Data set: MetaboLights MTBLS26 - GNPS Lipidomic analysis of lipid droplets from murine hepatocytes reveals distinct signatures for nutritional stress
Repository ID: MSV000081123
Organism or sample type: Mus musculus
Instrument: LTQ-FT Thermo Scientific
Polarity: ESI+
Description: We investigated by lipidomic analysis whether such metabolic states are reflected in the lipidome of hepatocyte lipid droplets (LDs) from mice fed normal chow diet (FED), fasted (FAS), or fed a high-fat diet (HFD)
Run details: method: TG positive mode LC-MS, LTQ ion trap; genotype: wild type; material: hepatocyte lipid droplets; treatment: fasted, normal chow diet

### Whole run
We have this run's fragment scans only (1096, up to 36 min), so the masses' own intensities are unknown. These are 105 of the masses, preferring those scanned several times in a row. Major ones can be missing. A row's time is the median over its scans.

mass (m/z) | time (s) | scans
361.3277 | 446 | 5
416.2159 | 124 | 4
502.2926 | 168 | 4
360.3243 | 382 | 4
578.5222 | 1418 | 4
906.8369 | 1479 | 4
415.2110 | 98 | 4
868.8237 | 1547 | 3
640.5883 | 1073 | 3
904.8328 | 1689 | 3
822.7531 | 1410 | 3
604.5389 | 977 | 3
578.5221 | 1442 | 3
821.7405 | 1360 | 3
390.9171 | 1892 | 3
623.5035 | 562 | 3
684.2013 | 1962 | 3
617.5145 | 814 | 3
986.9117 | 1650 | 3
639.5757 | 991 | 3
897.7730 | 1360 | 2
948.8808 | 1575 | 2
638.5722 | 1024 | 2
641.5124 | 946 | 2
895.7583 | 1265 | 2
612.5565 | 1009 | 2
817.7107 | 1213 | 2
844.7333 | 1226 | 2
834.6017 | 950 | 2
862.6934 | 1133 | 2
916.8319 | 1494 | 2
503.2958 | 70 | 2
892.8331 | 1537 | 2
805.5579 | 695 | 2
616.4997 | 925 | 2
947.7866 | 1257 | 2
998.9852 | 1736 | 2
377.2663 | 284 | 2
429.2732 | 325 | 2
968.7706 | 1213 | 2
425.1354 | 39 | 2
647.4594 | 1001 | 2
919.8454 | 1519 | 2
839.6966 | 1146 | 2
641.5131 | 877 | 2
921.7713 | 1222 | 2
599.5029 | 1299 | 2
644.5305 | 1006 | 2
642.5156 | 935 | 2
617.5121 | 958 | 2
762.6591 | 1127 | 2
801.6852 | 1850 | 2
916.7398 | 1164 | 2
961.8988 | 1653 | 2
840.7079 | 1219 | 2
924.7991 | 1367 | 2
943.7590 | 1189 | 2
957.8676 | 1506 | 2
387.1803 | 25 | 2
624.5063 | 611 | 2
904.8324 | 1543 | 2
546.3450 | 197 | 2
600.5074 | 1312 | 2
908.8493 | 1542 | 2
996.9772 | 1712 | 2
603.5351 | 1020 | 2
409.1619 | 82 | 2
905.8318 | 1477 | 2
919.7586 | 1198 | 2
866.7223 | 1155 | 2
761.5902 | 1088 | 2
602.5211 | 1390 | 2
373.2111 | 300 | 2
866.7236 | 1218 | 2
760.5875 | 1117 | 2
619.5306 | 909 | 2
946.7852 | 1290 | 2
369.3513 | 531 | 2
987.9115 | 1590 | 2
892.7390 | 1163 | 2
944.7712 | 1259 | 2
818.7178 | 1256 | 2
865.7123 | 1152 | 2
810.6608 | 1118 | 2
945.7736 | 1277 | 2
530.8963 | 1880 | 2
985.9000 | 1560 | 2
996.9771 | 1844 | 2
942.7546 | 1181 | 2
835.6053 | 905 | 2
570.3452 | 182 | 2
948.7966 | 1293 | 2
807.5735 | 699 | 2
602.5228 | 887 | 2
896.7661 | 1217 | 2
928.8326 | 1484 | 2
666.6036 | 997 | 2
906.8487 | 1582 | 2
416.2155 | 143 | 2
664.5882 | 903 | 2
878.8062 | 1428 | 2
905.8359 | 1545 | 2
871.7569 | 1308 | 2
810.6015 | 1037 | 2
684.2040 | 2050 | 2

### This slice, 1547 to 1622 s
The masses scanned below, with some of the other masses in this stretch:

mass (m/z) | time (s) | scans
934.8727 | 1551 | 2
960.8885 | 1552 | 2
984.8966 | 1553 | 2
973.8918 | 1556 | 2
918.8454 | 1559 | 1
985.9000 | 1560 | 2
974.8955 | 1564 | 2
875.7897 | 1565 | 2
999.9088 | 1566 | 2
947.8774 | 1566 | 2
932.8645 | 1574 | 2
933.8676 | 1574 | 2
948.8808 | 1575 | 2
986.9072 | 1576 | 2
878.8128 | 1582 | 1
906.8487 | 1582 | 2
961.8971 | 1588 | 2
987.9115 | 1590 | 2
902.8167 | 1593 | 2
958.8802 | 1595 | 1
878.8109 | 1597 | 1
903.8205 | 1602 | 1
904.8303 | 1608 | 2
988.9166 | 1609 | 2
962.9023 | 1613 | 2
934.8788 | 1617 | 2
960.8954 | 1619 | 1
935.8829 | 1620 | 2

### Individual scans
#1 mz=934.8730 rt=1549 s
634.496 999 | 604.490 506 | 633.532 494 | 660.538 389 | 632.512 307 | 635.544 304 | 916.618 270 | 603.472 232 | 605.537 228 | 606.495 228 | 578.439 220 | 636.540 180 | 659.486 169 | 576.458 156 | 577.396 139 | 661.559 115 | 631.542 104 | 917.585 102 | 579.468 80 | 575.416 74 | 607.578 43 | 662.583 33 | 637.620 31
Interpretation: Ion formula probably C59H114NO6+. What was isolated is the M+2 isotope of that ion.

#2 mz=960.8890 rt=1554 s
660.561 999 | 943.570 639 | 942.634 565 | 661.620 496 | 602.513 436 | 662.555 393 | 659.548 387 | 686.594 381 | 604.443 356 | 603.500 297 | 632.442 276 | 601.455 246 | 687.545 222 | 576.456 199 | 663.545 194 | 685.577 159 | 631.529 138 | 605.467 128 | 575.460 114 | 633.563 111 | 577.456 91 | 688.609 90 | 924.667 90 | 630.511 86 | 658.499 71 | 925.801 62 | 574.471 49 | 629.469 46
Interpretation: Ion formula probably C61H118NO6+. This scan alone may not settle the call. Some main peaks are unassigned, so the spectrum may be mixed.

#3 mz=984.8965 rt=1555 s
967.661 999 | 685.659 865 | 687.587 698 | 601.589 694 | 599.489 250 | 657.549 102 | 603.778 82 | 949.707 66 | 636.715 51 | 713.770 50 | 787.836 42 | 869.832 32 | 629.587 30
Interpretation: Ion formula probably C63H118NO6+. Confidence 0.74.
Peaks: 687.587: C44H79O5+; 657.549: C42H73O5+; 601.589: C41H77O2+

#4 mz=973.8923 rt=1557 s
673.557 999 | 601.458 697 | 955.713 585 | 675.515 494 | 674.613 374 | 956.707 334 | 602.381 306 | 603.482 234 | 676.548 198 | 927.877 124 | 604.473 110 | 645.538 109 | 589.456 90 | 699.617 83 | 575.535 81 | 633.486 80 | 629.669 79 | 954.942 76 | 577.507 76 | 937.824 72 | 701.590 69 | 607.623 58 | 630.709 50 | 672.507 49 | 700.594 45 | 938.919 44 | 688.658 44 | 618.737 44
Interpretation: Ion formula probably C61H117N2O6+. Another ion of the same compound would help confirm this. Some main peaks are unassigned, so the spectrum may be mixed.

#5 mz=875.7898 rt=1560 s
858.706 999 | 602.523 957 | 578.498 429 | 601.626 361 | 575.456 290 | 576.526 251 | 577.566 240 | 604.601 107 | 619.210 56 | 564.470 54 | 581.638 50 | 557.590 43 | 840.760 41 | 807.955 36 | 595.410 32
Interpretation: Ion formula probably C55H104NO6+. What was isolated is the M+1 isotope of that ion.

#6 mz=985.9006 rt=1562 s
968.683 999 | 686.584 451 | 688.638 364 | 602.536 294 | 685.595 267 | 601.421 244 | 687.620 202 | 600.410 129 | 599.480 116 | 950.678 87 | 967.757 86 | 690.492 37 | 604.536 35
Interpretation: Ion formula probably C63H118NO6+. What was isolated is the M+1 isotope of that ion. Confidence 0.67.

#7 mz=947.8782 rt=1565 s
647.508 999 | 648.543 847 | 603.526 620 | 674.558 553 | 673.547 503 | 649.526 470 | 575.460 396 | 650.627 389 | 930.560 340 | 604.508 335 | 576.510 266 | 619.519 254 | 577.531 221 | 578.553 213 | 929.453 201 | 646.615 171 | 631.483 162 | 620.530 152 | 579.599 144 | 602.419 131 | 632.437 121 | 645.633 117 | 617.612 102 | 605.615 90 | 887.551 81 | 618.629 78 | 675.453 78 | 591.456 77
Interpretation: Ion formula probably C59H115N2O6+. Another ion of the same compound would help confirm this. Confidence 0.60.
Peaks: 646.615: C42H80NO3+; 645.633: C42H81N2O2+; 620.530: C38H70NO5+; 603.526: C34H71N2O6+; 578.553: C37H72NO3+; 577.531: C36H69N2O3+

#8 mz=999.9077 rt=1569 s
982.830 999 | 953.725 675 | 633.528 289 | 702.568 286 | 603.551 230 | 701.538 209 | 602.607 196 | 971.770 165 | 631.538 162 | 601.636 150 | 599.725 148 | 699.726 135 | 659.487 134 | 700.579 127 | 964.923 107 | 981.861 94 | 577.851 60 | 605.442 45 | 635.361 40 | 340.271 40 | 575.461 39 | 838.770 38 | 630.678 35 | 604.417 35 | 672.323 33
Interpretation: Ion formula probably C63H119N2O6+. Another ion of the same compound would help confirm this. Some main peaks are unassigned, so the spectrum may be mixed.

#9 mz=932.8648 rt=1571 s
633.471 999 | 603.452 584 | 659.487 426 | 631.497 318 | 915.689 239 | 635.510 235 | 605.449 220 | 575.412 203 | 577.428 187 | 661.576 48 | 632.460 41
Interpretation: Ion formula probably C59H114NO6+. Some main peaks are unassigned, so the spectrum may be mixed.

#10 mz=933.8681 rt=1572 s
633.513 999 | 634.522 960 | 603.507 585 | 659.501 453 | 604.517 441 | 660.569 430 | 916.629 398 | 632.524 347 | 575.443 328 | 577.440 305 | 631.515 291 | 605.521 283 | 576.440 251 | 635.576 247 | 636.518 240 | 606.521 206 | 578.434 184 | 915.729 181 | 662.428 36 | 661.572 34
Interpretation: Ion formula probably C59H114NO6+. What was isolated is the M+1 isotope of that ion.

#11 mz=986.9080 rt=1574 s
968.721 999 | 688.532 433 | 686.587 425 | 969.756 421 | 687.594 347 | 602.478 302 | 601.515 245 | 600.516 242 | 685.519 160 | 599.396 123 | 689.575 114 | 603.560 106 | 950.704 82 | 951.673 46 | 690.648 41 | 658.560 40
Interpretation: Ion formula probably C63H120NO6+. Some main peaks are unassigned, so the spectrum may be mixed.

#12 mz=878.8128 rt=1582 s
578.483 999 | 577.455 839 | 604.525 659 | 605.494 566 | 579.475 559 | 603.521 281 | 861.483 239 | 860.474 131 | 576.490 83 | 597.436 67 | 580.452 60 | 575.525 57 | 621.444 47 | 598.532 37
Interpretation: Ion formula probably C55H108NO6+. Some main peaks are unassigned, so the spectrum may be mixed.

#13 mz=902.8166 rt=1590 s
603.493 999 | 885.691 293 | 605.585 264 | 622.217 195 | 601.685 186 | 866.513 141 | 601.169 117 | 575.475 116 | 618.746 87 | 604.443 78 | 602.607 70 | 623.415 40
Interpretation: Ion C57H108NO6+, likely [M+NH4]+ of C57H104O6; structure open. Confidence 0.95.
Peaks: 605.585: C40H77O3+; 603.493: C38H67O5+

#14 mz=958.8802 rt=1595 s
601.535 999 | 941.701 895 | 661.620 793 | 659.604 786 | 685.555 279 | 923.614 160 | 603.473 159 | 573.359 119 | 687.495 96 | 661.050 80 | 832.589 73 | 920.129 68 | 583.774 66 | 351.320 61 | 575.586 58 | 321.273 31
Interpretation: The ion is C61H116NO6+.

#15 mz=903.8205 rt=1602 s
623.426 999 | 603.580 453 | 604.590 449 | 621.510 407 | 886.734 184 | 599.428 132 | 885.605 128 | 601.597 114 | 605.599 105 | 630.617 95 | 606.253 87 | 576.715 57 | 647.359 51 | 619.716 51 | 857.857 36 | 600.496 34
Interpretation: Ion formula probably C57H108NO6+. What was isolated is the M+1 isotope of that ion.

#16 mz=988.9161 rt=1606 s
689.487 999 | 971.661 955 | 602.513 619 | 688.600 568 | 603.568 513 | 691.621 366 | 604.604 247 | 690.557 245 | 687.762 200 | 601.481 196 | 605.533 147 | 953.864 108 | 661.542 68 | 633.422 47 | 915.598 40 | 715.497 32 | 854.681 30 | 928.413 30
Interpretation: Ion formula probably C63H122NO6+. This scan alone may not settle the call. Some main peaks are unassigned, so the spectrum may be mixed.

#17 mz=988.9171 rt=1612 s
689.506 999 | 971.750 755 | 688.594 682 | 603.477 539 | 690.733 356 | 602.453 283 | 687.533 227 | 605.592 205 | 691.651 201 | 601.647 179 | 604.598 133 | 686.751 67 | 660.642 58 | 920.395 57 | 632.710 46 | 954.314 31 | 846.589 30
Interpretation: Ion formula probably C63H122NO6+. This scan alone may not settle the call. Some main peaks are unassigned, so the spectrum may be mixed.

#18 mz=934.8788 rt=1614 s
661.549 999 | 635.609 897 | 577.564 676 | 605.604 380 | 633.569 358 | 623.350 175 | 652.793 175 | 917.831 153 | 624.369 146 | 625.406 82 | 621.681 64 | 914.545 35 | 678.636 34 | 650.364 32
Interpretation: The ion is C59H116NO6+. This scan alone may not settle the call.

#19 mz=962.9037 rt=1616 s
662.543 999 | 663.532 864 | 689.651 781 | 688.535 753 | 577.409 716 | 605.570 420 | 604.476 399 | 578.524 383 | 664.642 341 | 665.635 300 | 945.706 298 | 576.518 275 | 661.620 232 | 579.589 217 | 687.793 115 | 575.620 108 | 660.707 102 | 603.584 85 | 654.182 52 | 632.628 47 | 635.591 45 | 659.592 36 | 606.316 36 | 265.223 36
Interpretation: Ion formula probably C61H120NO6+. Some main peaks are unassigned, so the spectrum may be mixed.

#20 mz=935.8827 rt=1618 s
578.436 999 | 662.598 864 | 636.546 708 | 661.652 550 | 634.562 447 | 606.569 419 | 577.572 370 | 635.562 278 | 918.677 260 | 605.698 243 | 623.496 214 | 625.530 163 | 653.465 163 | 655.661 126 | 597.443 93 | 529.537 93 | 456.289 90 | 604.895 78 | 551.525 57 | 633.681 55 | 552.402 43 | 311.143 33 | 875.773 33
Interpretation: Ion formula probably C59H116NO6+. What was isolated is the M+1 isotope of that ion.

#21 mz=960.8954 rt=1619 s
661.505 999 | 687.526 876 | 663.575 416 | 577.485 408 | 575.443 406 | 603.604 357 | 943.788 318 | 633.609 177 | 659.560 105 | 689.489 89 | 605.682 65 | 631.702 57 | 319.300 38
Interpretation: Ion formula probably C61H118NO6+. Some main peaks are unassigned, so the spectrum may be mixed.

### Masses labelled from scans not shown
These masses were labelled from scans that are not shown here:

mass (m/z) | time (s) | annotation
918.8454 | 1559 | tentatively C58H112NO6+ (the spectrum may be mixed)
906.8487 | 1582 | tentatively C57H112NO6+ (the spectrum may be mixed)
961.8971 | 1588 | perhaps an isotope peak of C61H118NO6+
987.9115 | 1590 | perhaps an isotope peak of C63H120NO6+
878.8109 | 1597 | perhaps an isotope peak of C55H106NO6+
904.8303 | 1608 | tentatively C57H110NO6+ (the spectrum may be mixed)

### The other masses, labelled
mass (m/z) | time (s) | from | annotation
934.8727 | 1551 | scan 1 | perhaps an isotope peak of C59H114NO6+
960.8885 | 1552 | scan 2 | tentatively C61H118NO6+ (the spectrum may be mixed)
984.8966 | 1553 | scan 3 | tentatively C63H118NO6+
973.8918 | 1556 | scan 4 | tentatively C61H117N2O6+ (the spectrum may be mixed)
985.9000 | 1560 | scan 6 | perhaps an isotope peak of C63H118NO6+
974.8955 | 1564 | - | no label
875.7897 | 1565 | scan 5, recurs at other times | perhaps an isotope peak of C55H104NO6+ (perhaps background, or a peak's tail)
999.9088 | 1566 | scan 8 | tentatively C63H119N2O6+ (the spectrum may be mixed)
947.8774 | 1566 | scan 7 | tentatively C59H115N2O6+
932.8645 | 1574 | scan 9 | tentatively C59H114NO6+ (the spectrum may be mixed)
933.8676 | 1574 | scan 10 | perhaps an isotope peak of C59H114NO6+
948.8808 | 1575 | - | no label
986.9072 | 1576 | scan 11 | tentatively C63H120NO6+ (the spectrum may be mixed)
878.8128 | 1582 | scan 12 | tentatively C55H108NO6+ (the spectrum may be mixed)
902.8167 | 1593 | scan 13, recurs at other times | probably C57H104O6 [M+NH4]+ (perhaps background, or a peak's tail)
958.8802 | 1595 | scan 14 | probably C61H116NO6+
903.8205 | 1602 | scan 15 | perhaps an isotope peak of C57H108NO6+
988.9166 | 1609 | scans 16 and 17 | tentatively C63H122NO6+ (the spectrum may be mixed)
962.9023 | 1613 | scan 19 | tentatively C61H120NO6+ (the spectrum may be mixed)
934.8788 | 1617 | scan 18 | probably C59H116NO6+
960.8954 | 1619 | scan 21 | tentatively C61H118NO6+ (the spectrum may be mixed)
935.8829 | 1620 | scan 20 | perhaps an isotope peak of C59H116NO6+